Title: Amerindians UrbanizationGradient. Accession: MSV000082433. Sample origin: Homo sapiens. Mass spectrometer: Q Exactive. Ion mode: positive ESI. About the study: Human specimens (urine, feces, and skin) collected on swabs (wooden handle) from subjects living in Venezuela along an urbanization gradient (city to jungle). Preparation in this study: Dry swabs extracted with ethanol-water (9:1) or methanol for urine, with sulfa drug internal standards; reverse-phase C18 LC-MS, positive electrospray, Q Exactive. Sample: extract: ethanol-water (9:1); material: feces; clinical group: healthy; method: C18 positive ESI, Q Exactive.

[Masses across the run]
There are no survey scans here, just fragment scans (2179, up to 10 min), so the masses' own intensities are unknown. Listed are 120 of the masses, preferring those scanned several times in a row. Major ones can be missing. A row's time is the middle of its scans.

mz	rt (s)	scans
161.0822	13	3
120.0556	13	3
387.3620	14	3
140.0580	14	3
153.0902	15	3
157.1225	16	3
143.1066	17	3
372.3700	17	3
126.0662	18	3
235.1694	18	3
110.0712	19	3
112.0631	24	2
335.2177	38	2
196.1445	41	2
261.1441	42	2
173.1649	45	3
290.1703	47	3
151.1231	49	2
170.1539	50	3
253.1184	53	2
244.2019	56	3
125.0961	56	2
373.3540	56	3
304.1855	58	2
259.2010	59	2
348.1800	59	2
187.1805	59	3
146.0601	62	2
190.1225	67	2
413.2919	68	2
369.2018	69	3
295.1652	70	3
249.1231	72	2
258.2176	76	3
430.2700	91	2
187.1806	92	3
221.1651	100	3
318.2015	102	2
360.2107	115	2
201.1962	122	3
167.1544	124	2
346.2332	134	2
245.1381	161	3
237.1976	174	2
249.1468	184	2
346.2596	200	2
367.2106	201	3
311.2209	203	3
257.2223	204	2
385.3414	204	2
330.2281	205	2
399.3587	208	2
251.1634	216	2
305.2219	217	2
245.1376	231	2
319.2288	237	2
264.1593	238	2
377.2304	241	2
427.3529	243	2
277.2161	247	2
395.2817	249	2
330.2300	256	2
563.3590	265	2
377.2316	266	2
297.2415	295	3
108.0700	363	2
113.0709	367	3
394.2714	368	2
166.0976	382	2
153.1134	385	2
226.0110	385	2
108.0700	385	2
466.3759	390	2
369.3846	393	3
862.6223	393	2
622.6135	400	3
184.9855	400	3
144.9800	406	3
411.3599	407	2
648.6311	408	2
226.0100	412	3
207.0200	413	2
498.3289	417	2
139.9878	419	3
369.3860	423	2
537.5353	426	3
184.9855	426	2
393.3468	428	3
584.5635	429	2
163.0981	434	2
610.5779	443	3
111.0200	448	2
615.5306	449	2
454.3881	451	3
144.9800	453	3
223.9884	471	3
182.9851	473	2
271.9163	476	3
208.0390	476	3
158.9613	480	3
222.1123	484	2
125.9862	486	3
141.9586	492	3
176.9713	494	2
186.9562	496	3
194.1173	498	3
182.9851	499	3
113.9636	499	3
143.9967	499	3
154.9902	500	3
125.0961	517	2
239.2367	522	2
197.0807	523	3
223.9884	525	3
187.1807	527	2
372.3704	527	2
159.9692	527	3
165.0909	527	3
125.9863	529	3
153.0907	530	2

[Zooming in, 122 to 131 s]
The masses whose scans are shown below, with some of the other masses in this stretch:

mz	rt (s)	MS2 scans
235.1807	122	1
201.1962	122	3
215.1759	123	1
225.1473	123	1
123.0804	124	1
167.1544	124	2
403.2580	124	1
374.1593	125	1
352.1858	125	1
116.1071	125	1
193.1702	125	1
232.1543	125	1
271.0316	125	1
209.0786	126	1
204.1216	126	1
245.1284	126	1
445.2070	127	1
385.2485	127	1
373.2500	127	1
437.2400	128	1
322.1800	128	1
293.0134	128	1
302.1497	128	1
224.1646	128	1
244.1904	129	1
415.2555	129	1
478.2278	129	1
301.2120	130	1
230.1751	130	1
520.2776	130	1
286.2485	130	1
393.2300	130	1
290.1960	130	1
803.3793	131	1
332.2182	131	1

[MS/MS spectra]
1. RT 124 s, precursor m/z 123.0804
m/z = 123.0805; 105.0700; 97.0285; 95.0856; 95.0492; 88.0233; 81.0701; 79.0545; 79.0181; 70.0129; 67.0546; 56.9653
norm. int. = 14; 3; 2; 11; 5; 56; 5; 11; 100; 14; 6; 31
Ion C8H11O+, likely [M+H]+ of C8H10O; structure open.
Peak formulas, by exact mass: 123.0805 = C8H11O+ precursor | 95.0856 = C7H11+ loss of CO | 95.0492 = C6H7O+ loss of C2H4 | 81.0701 = C6H9+ loss of C2H2O | 79.0545 = C6H7+ loss of C2H4O | 79.0181 = C5H3O+ loss of C3H8 | 67.0546 = C5H7+ loss of C3H4O

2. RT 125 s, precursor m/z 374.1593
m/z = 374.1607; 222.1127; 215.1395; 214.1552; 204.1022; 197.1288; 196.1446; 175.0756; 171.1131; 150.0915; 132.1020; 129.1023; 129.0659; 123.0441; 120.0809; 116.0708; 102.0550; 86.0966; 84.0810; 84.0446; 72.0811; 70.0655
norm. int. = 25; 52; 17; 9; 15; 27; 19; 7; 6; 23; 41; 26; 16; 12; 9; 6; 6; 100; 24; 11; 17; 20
Tentative composition C20H24NO6+. Another ion of the same compound would help confirm this.
Peak formulas, by exact mass: 374.1607 = C20H24NO6+ precursor | 222.1127 = C12H16NO3+ loss of C8H8O3 | 204.1022 = C12H14NO2+ loss of C8H10O4 | 175.0756 = C11H11O2+ loss of C9H13NO4 | 150.0915 = C9H12NO+ | 132.1020 = C6H14NO2+ | 123.0441 = C7H7O2+ | 120.0809 = C8H10N+ | 116.0708 = C5H10NO2+ | 102.0550 = C4H8NO2+ | 86.0966 = C5H12N+ | 84.0810 = C5H10N+ | 84.0446 = C4H6NO+ | 72.0811 = C4H10N+ | 70.0655 = C4H8N+

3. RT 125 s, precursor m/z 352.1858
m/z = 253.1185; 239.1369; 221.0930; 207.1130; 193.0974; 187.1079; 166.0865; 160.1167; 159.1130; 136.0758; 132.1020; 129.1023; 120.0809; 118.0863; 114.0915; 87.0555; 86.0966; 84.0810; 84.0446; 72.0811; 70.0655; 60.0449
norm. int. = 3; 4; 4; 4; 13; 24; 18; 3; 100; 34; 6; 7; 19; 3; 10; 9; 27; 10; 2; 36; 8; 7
Tentatively Val-Ser-Phe, CC(C)C(N)C(=O)NC(CO)C(=O)NC(Cc1ccccc1)C(=O)O or a related isomer (C17H25N3O5, [M+H]+). Likely class: Polypeptides.
Peak formulas, by exact mass: 221.0930 = C11H13N2O3+ loss of C6H13NO2 | 207.1130 = C11H15N2O2+ loss of C6H11NO3 | 193.0974 = C10H13N2O2+ loss of C7H13NO3 | 187.1079 = C8H15N2O3+ loss of C9H11NO2 | 166.0865 = C9H12NO2+ loss of C8H14N2O3 | 159.1130 = C7H15N2O2+ loss of C10H11NO3 | 136.0758 = C8H10NO+ | 132.1020 = C6H14NO2+ | 129.1023 = C6H13N2O+ | 120.0809 = C8H10N+ | 114.0915 = C6H12NO+ | 87.0555 = C3H7N2O+ | 86.0966 = C5H12N+ | 84.0810 = C5H10N+ | 72.0811 = C4H10N+ | 70.0655 = C4H8N+ | 60.0449 = C2H6NO+

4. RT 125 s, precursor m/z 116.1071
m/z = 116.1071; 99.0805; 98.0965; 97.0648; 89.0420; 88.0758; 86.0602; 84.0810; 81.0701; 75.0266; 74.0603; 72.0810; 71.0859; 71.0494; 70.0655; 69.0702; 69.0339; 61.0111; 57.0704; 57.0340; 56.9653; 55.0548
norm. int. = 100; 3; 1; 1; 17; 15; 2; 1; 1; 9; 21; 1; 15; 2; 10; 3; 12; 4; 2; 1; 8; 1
Composition C6H14NO+; not identified further. Likely class: Fatty Acyls.
Peak formulas, by exact mass: 116.1071 = C6H14NO+ precursor | 99.0805 = C6H11O+ loss of NH3 | 98.0965 = C6H12N+ loss of H2O | 88.0758 = C4H10NO+ loss of C2H4 | 86.0602 = C4H8NO+ loss of C2H6 | 74.0603 = C3H8NO+ loss of C3H6 | 72.0810 = C4H10N+ loss of C2H4O | 71.0859 = C5H11+ loss of CH3NO | 71.0494 = C4H7O+ loss of C2H7N | 70.0655 = C4H8N+ loss of C2H6O | 69.0702 = C5H9+ loss of CH5NO | 57.0704 = C4H9+ loss of C2H5NO | 57.0340 = C3H5O+ loss of C3H9N

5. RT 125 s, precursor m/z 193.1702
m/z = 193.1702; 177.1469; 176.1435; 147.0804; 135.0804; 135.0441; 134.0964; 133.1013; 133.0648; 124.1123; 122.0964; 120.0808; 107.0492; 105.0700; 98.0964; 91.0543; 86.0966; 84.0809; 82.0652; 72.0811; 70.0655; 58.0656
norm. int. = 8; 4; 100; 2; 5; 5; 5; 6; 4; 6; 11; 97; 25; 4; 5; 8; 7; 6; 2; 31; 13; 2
Ion C12H21N2+, likely [M+H]+ of C12H20N2; structure open.
Chance of each structure for C12H20N2 [M+H]+: Amiflamine, Cc1cc(N(C)C)ccc1CC(C)N: 23% | not listed: 77%
Peak formulas, by exact mass: 193.1702 = C12H21N2+ precursor | 176.1435 = C12H18N+ loss of NH3 | 134.0964 = C9H12N+ loss of C3H9N | 133.1013 = C10H13+ loss of C2H8N2 | 124.1123 = C8H14N+ loss of C4H7N | 122.0964 = C8H12N+ loss of C4H9N | 120.0808 = C8H10N+ loss of C4H11N | 105.0700 = C8H9+ loss of C4H12N2 | 98.0964 = C6H12N+ loss of C6H9N | 91.0543 = C7H7+ loss of C5H14N2 | 86.0966 = C5H12N+ loss of C7H9N | 84.0809 = C5H10N+ loss of C7H11N | 72.0811 = C4H10N+ loss of C8H11N | 70.0655 = C4H8N+ loss of C8H13N

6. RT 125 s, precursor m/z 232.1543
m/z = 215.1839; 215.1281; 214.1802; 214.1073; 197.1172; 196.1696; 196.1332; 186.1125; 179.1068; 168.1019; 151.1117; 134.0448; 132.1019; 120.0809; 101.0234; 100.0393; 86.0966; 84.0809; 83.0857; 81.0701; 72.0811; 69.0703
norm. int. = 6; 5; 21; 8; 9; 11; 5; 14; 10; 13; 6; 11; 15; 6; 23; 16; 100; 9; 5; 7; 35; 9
Composition C11H22NO4+; not identified further. Likely class: Carboxylic acids and derivatives.
Peak formulas, by exact mass: 215.1281 = C11H19O4+ loss of NH3 | 197.1172 = C11H17O3+ loss of H2O + NH3 | 196.1332 = C11H18NO2+ loss of 2 H2O | 186.1125 = C9H16NO3+ loss of C2H6O | 179.1068 = C11H15O2+ loss of 2 H2O + NH3 | 168.1019 = C9H14NO2+ | 151.1117 = C10H15O+ | 134.0448 = C4H8NO4+ loss of C7H14 | 132.1019 = C6H14NO2+ loss of C5H8O2 | 120.0809 = C8H10N+ | 101.0234 = C4H5O3+ loss of C7H17NO | 100.0393 = C4H6NO2+ loss of C7H16O2 | 86.0966 = C5H12N+ loss of C6H10O4 | 84.0809 = C5H10N+ loss of C6H12O4 | 83.0857 = C6H11+ loss of C5H11NO4 | 81.0701 = C6H9+ loss of C5H13NO4 | 72.0811 = C4H10N+ loss of C7H12O4 | 69.0703 = C5H9+ loss of C6H13NO4

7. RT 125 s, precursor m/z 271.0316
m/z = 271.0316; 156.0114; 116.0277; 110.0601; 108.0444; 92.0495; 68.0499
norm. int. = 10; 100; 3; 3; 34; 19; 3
Neutral formula C9H10N4O2S2 ([M+H]+); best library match sulfamethizole, SMILES c1cc(N)ccc1S(=O)(=O)Nc1nnc(C)s1. A positional isomer or stereoisomer could give the same spectrum. (Benzene and substituted derivatives).
Peak formulas, by exact mass: 271.0316 = C9H11N4O2S2+ precursor | 156.0114 = C6H6NO2S+ loss of C3H5N3S | 116.0277 = C3H6N3S+ loss of C6H5NO2S | 110.0601 = C6H8NO+ loss of C3H3N3OS2 | 108.0444 = C6H6NO+ loss of C3H5N3OS2 | 92.0495 = C6H6N+ loss of C3H5N3O2S2

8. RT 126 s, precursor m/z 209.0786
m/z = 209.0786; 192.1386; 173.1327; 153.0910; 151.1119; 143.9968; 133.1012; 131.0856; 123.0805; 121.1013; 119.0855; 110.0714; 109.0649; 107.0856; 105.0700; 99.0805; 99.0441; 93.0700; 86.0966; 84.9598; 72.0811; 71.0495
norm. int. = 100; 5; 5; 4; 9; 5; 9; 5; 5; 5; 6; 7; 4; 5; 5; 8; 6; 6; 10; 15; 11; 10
Low-mass fragments fit 107.0856 C8H11+, 93.0700 C7H9+, 72.0811 C4H10N+, 71.0495 C4H7O+.

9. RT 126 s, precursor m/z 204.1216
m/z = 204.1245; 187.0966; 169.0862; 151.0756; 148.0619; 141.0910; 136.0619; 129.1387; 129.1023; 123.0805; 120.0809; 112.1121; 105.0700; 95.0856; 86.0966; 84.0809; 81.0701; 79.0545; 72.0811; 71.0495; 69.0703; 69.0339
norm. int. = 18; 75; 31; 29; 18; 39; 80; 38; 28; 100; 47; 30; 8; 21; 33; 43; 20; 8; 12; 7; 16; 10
Tentative composition C9H18NO4+. This scan alone may not settle the call.
Peak formulas, by exact mass: 204.1245 = C9H18NO4+ precursor | 187.0966 = C9H15O4+ loss of NH3 | 169.0862 = C9H13O3+ loss of H2O + NH3 | 151.0756 = C9H11O2+ loss of 2 H2O + NH3 | 141.0910 = C8H13O2+ loss of CH5NO2 | 123.0805 = C8H11O+ | 105.0700 = C8H9+ | 95.0856 = C7H11+ loss of C2H7NO4 | 81.0701 = C6H9+ loss of C3H9NO4 | 79.0545 = C6H7+ | 71.0495 = C4H7O+ loss of C5H11NO3 | 69.0703 = C5H9+ loss of C4H9NO4 | 69.0339 = C4H5O+ loss of C5H13NO3

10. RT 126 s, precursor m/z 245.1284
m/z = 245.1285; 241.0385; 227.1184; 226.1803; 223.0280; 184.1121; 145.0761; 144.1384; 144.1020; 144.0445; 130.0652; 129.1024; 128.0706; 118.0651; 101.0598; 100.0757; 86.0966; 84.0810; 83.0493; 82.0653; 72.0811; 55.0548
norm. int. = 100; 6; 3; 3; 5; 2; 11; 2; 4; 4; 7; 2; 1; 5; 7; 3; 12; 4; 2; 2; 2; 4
Ion C14H17N2O2+, likely [M+H]+ of C14H16N2O2; structure open.
Peak formulas, by exact mass: 245.1285 = C14H17N2O2+ precursor | 227.1184 = C14H15N2O+ loss of H2O | 184.1121 = C13H14N+ loss of CH3NO2 | 145.0761 = C9H9N2+ loss of C5H8O2 | 144.0445 = C9H6NO+ loss of C5H11NO | 130.0652 = C9H8N+ loss of C5H9NO2 | 129.1024 = C6H13N2O+ loss of C8H4O | 128.0706 = C6H10NO2+ loss of C8H7N | 118.0651 = C8H8N+ loss of C6H9NO2 | 101.0598 = C5H9O2+ loss of C9H8N2 | 100.0757 = C5H10NO+ loss of C9H7NO | 86.0966 = C5H12N+ loss of C9H5NO2 | 84.0810 = C5H10N+ loss of C9H7NO2 | 83.0493 = C5H7O+ loss of C9H10N2O | 82.0653 = C5H8N+ loss of C9H9NO2 | 72.0811 = C4H10N+ loss of C10H7NO2 | 55.0548 = C4H7+ loss of C10H10N2O2

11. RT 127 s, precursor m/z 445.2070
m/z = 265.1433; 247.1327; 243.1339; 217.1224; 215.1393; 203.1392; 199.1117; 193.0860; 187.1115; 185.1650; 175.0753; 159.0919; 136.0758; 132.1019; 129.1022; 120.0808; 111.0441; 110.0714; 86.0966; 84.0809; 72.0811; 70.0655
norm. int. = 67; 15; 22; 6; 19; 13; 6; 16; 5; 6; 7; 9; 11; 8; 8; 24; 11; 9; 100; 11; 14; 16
Losses from the precursor: C6H12O6 to 265.1433. Low-mass fragments fit 159.0919 C10H11N2+, 120.0808 C8H10N+, 86.0966 C5H12N+, 84.0809 C5H10N+, 72.0811 C4H10N+, 70.0655 C4H8N+. Often a marker: 120.0808 (phenylalanine immonium), 86.0966 (leucine or isoleucine immonium), 70.0655 (proline immonium); isomers are possible.

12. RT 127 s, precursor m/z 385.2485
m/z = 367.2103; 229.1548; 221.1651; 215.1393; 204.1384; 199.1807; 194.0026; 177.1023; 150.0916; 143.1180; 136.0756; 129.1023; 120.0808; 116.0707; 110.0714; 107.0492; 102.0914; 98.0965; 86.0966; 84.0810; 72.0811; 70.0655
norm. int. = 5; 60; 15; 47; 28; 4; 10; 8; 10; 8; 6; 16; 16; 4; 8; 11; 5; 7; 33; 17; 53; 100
Candidate ion formulas, none certain: C23H33N2O3+ 0.62. Top candidate: [M+H]+ of C23H32N2O3. Assuming C23H33N2O3+: assigned ions: 229.1548 C11H21N2O3+, 221.1651 C13H21N2O+, 215.1393 C10H19N2O3+, 204.1384 C13H18NO+, 199.1807 C11H23N2O+, 177.1023 C10H13N2O+, 150.0916 C9H12NO+, 143.1180 C7H15N2O+, 136.0756 C8H10NO+, 129.1023 C6H13N2O+, 120.0808 C8H10N+, 107.0492 C7H7O+, 102.0914 C5H12NO+, 98.0965 C6H12N+, 86.0966 C5H12N+, 84.0810 C5H10N+, 72.0811 C4H10N+, 70.0655 C4H8N+.

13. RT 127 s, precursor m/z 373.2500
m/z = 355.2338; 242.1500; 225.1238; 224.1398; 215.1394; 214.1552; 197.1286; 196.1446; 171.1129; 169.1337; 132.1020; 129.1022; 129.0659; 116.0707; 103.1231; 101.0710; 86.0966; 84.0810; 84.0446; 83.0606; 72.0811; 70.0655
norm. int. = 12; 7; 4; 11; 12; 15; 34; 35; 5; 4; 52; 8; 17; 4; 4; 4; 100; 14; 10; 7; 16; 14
Low-mass fragments fit 129.0659 C5H9N2O2+, 86.0966 C5H12N+, 84.0810 C5H10N+, 84.0446 C4H6NO+, 83.0606 C4H7N2+, 72.0811 C4H10N+, 70.0655 C4H8N+. Often a marker: 86.0966 (leucine or isoleucine immonium); isomers are possible.

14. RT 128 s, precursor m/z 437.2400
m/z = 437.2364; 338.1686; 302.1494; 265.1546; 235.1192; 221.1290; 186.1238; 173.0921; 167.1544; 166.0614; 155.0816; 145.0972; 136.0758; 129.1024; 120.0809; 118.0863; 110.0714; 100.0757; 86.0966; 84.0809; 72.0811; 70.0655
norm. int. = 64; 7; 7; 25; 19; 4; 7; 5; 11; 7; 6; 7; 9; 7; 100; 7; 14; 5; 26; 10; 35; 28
Low-mass fragments fit 173.0921 C7H13N2O3+, 167.1544 C10H19N2+, 145.0972 C6H13N2O2+, 120.0809 C8H10N+, 118.0863 C5H12NO2+, 86.0966 C5H12N+, 84.0809 C5H10N+, 72.0811 C4H10N+, 70.0655 C4H8N+. Often a marker: 120.0809 (phenylalanine immonium), 86.0966 (leucine or isoleucine immonium), 70.0655 (proline immonium); isomers are possible. Candidate ion formulas, none certain: C21H33N4O6+ 0.08.

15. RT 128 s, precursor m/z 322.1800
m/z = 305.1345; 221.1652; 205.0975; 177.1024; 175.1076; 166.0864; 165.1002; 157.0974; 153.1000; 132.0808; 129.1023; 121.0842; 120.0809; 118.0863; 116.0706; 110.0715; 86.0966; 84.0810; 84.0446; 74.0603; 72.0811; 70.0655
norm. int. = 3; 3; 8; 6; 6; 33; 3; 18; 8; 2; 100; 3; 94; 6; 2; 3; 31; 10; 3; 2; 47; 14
Low-mass fragments fit 120.0809 C8H10N+, 118.0863 C5H12NO2+, 86.0966 C5H12N+, 84.0810 C5H10N+, 72.0811 C4H10N+, 70.0655 C4H8N+. Often a marker: 120.0809 (phenylalanine immonium), 86.0966 (leucine or isoleucine immonium); isomers are possible. Candidate ion formulas, none certain: C13H28N3O4S+ 0.09.

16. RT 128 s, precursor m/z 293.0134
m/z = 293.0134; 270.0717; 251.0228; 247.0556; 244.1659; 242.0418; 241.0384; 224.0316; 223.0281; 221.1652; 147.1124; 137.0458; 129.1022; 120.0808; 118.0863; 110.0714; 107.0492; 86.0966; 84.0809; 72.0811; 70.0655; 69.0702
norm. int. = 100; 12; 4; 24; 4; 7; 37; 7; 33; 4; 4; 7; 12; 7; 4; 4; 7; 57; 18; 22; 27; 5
Comes out with scan 7, and the two masses fit one molecule, C9H10N4O2S2, as [M+H]+ there and [M+Na]+ here. That would make the ion C9H10N4NaO2S2+.

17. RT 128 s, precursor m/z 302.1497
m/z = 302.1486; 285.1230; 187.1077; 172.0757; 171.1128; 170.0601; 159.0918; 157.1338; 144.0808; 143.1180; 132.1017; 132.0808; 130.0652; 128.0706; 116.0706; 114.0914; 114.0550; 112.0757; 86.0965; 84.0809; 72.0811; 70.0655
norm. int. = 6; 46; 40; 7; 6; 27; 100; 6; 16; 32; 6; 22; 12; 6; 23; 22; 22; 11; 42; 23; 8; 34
[M+H]+ of C16H19N3O3; probably trp-pro, NC(Cc1c[nH]c2ccccc12)C(=O)N1CCCC1C(=O)O or a near isomer.
Peak formulas, by exact mass: 302.1486 = C16H20N3O3+ precursor | 285.1230 = C16H17N2O3+ loss of NH3 | 187.1077 = C8H15N2O3+ loss of C8H5N | 172.0757 = C11H10NO+ loss of C5H10N2O2 | 171.1128 = C8H15N2O2+ loss of C8H5NO | 170.0601 = C11H8NO+ loss of C5H12N2O2 | 159.0918 = C10H11N2+ loss of C6H9NO3 | 144.0808 = C10H10N+ loss of C6H10N2O3 | 143.1180 = C7H15N2O+ loss of C9H5NO2 | 132.1017 = C6H14NO2+ loss of C10H6N2O | 132.0808 = C9H10N+ loss of C7H10N2O3 | 130.0652 = C9H8N+ loss of C7H12N2O3 | 128.0706 = C6H10NO2+ loss of C10H10N2O | 116.0706 = C5H10NO2+ loss of C11H10N2O | 114.0914 = C6H12NO+ loss of C10H8N2O2 | 114.0550 = C5H8NO2+ loss of C11H12N2O | 112.0757 = C6H10NO+ loss of C10H10N2O2 | 86.0965 = C5H12N+ | 84.0809 = C5H10N+ | 72.0811 = C4H10N+ | 70.0655 = C4H8N+

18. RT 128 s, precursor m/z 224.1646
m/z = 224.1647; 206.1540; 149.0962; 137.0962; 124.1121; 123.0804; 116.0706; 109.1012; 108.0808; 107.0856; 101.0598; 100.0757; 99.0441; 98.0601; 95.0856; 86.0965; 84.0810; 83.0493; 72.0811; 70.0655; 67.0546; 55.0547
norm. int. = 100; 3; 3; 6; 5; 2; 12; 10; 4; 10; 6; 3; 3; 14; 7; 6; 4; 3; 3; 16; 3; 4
Tentative composition C13H22NO2+.
Peak formulas, by exact mass: 224.1647 = C13H22NO2+ precursor | 206.1540 = C13H20NO+ loss of H2O | 149.0962 = C10H13O+ loss of C3H9NO | 137.0962 = C9H13O+ loss of C4H9NO | 124.1121 = C8H14N+ loss of C5H8O2 | 123.0804 = C8H11O+ loss of C5H11NO | 116.0706 = C5H10NO2+ loss of C8H12 | 109.1012 = C8H13+ loss of C5H9NO2 | 108.0808 = C7H10N+ loss of C6H12O2 | 107.0856 = C8H11+ loss of C5H11NO2 | 101.0598 = C5H9O2+ loss of C8H13N | 100.0757 = C5H10NO+ loss of C8H12O | 99.0441 = C5H7O2+ loss of C8H15N | 98.0601 = C5H8NO+ loss of C8H14O | 95.0856 = C7H11+ loss of C6H11NO2 | 86.0965 = C5H12N+ loss of C8H10O2 | 84.0810 = C5H10N+ loss of C8H12O2 | 83.0493 = C5H7O+ loss of C8H15NO | 72.0811 = C4H10N+ loss of C9H12O2 | 70.0655 = C4H8N+ loss of C9H14O2 | 67.0546 = C5H7+ loss of C8H15NO2 | 55.0547 = C4H7+ loss of C9H15NO2

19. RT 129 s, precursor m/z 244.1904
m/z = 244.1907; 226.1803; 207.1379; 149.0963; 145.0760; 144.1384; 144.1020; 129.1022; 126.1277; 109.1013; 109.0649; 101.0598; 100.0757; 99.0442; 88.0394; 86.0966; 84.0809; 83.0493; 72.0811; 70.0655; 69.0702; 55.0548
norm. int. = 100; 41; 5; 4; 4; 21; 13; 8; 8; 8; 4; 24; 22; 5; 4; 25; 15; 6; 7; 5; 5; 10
Composition C13H26NO3+; not identified further.
Peak formulas, by exact mass: 244.1907 = C13H26NO3+ precursor | 226.1803 = C13H24NO2+ loss of H2O | 149.0963 = C10H13O+ | 144.1384 = C8H18NO+ loss of C5H8O2 | 144.1020 = C7H14NO2+ loss of C6H12O | 126.1277 = C8H16N+ loss of C5H10O3 | 109.1013 = C8H13+ loss of C5H13NO3 | 109.0649 = C7H9O+ | 101.0598 = C5H9O2+ loss of C8H17NO | 100.0757 = C5H10NO+ loss of C8H16O2 | 99.0442 = C5H7O2+ loss of C8H19NO | 88.0394 = C3H6NO2+ loss of C10H20O | 86.0966 = C5H12N+ loss of C8H14O3 | 84.0809 = C5H10N+ loss of C8H16O3 | 83.0493 = C5H7O+ loss of C8H19NO2 | 72.0811 = C4H10N+ loss of C9H16O3 | 70.0655 = C4H8N+ loss of C9H18O3 | 69.0702 = C5H9+ loss of C8H17NO3 | 55.0548 = C4H7+ loss of C9H19NO3

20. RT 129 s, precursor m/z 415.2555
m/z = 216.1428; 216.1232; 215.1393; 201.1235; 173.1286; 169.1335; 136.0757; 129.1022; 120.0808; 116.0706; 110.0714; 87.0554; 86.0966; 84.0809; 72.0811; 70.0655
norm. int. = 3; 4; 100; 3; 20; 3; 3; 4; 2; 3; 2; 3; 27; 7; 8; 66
Ion C19H35N4O6+, likely [M+H]+ of C19H34N4O6; structure open. Likely class: Polypeptides.
Chance of each structure for C19H34N4O6 [M+H]+: CCC(C)C(NC(=O)C(N)CO)C(=O)N1CCCC1C(=O)NC(C(=O)O)C(C)C (in silico): 8% | CC(C)CC(NC(=O)C(N)CO)C(=O)N1CCCC1C(=O)NC(C(=O)O)C(C)C (in silico): 4% | not listed: 88%
Peak formulas, by exact mass: 216.1232 = C10H18NO4+ loss of C9H17N3O2 | 215.1393 = C10H19N2O3+ | 173.1286 = C8H17N2O2+ | 129.1022 = C6H13N2O+ | 86.0966 = C5H12N+ | 84.0809 = C5H10N+ | 72.0811 = C4H10N+ | 70.0655 = C4H8N+

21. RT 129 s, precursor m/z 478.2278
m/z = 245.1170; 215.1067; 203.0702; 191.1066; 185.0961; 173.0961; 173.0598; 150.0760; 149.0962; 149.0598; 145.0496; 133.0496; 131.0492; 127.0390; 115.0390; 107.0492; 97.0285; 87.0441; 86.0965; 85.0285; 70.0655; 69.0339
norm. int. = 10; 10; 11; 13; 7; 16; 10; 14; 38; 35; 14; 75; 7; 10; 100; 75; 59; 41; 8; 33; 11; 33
Tentatively CC(CCc1ccc(O)cc1)OC1OC(COC2OCC(O)(CO)C2O)C(O)C(O)C1O or a related isomer (C21H32O11, [M+NH4]+). Likely class: Fatty Acyls.
Peak formulas, by exact mass: 245.1170 = C15H17O3+ | 215.1067 = C14H15O2+ | 203.0702 = C12H11O3+ | 191.1066 = C12H15O2+ | 185.0961 = C13H13O+ | 173.0961 = C12H13O+ | 173.0598 = C11H9O2+ | 150.0760 = C5H12NO4+ | 149.0962 = C10H13O+ | 149.0598 = C9H9O2+ | 145.0496 = C6H9O4+ | 133.0496 = C5H9O4+ | 131.0492 = C9H7O+ | 127.0390 = C6H7O3+ | 115.0390 = C5H7O3+ | 107.0492 = C7H7O+ | 97.0285 = C5H5O2+ | 87.0441 = C4H7O2+ | 85.0285 = C4H5O2+ | 69.0339 = C4H5O+

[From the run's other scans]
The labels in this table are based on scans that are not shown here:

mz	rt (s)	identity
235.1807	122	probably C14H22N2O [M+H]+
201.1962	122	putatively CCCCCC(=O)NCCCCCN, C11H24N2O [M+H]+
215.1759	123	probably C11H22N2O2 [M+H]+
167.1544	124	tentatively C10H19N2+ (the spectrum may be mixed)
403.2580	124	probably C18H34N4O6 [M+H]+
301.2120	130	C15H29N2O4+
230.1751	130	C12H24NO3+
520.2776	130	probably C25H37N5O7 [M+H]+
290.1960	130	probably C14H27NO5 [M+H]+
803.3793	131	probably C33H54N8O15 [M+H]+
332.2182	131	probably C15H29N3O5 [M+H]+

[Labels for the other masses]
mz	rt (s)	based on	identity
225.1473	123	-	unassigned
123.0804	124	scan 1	probably C8H10O [M+H]+
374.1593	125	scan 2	tentatively C20H24NO6+
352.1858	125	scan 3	tentatively Val-Ser-Phe or an isomer, C17H25N3O5 [M+H]+
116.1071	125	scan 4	C6H14NO+
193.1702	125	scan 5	probably C12H20N2 [M+H]+
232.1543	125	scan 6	C11H22NO4+
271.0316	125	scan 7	putatively sulfamethizole, C9H10N4O2S2 [M+H]+, often an added standard
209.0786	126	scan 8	unassigned
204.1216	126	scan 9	tentatively C9H18NO4+
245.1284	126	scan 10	probably C14H16N2O2 [M+H]+
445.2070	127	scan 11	unassigned
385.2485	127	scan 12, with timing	probably [M+H-H2O]+ of the molecule that gives 403.2580 (C18H34N4O6)
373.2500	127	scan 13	unassigned
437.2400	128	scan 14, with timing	probably [M+Na]+ of the molecule that gives 415.2555 (C19H34N4O6)
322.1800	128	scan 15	unassigned
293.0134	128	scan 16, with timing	probably [M+Na]+ of the molecule that gives 271.0316 (putatively sulfamethizole), often an added standard
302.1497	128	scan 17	likely trp-pro or an isomer, C16H19N3O3 [M+H]+
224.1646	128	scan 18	tentatively C13H22NO2+
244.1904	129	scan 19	C13H26NO3+
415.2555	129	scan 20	probably C19H34N4O6 [M+H]+
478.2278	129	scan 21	tentatively CC(CCc1ccc(O)cc1)OC1OC(COC2OCC(O)(CO)C2O)C(O)C(O)C1O or an isomer, C21H32O11 [M+NH4]+
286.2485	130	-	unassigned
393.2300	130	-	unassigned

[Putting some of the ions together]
- At 124 s, 2 masses probably come from one molecule, C18H34N4O6: 403.2580 [M+H]+ and 385.2485 [M+H-H2O]+.
- At 125 s, 2 masses probably come from one molecule, putatively sulfamethizole (C9H10N4O2S2), often an added standard: 271.0316 [M+H]+ and 293.0134 [M+Na]+.
- At 129 s, 2 masses probably come from one molecule, C19H34N4O6: 415.2555 [M+H]+ and 437.2400 [M+Na]+.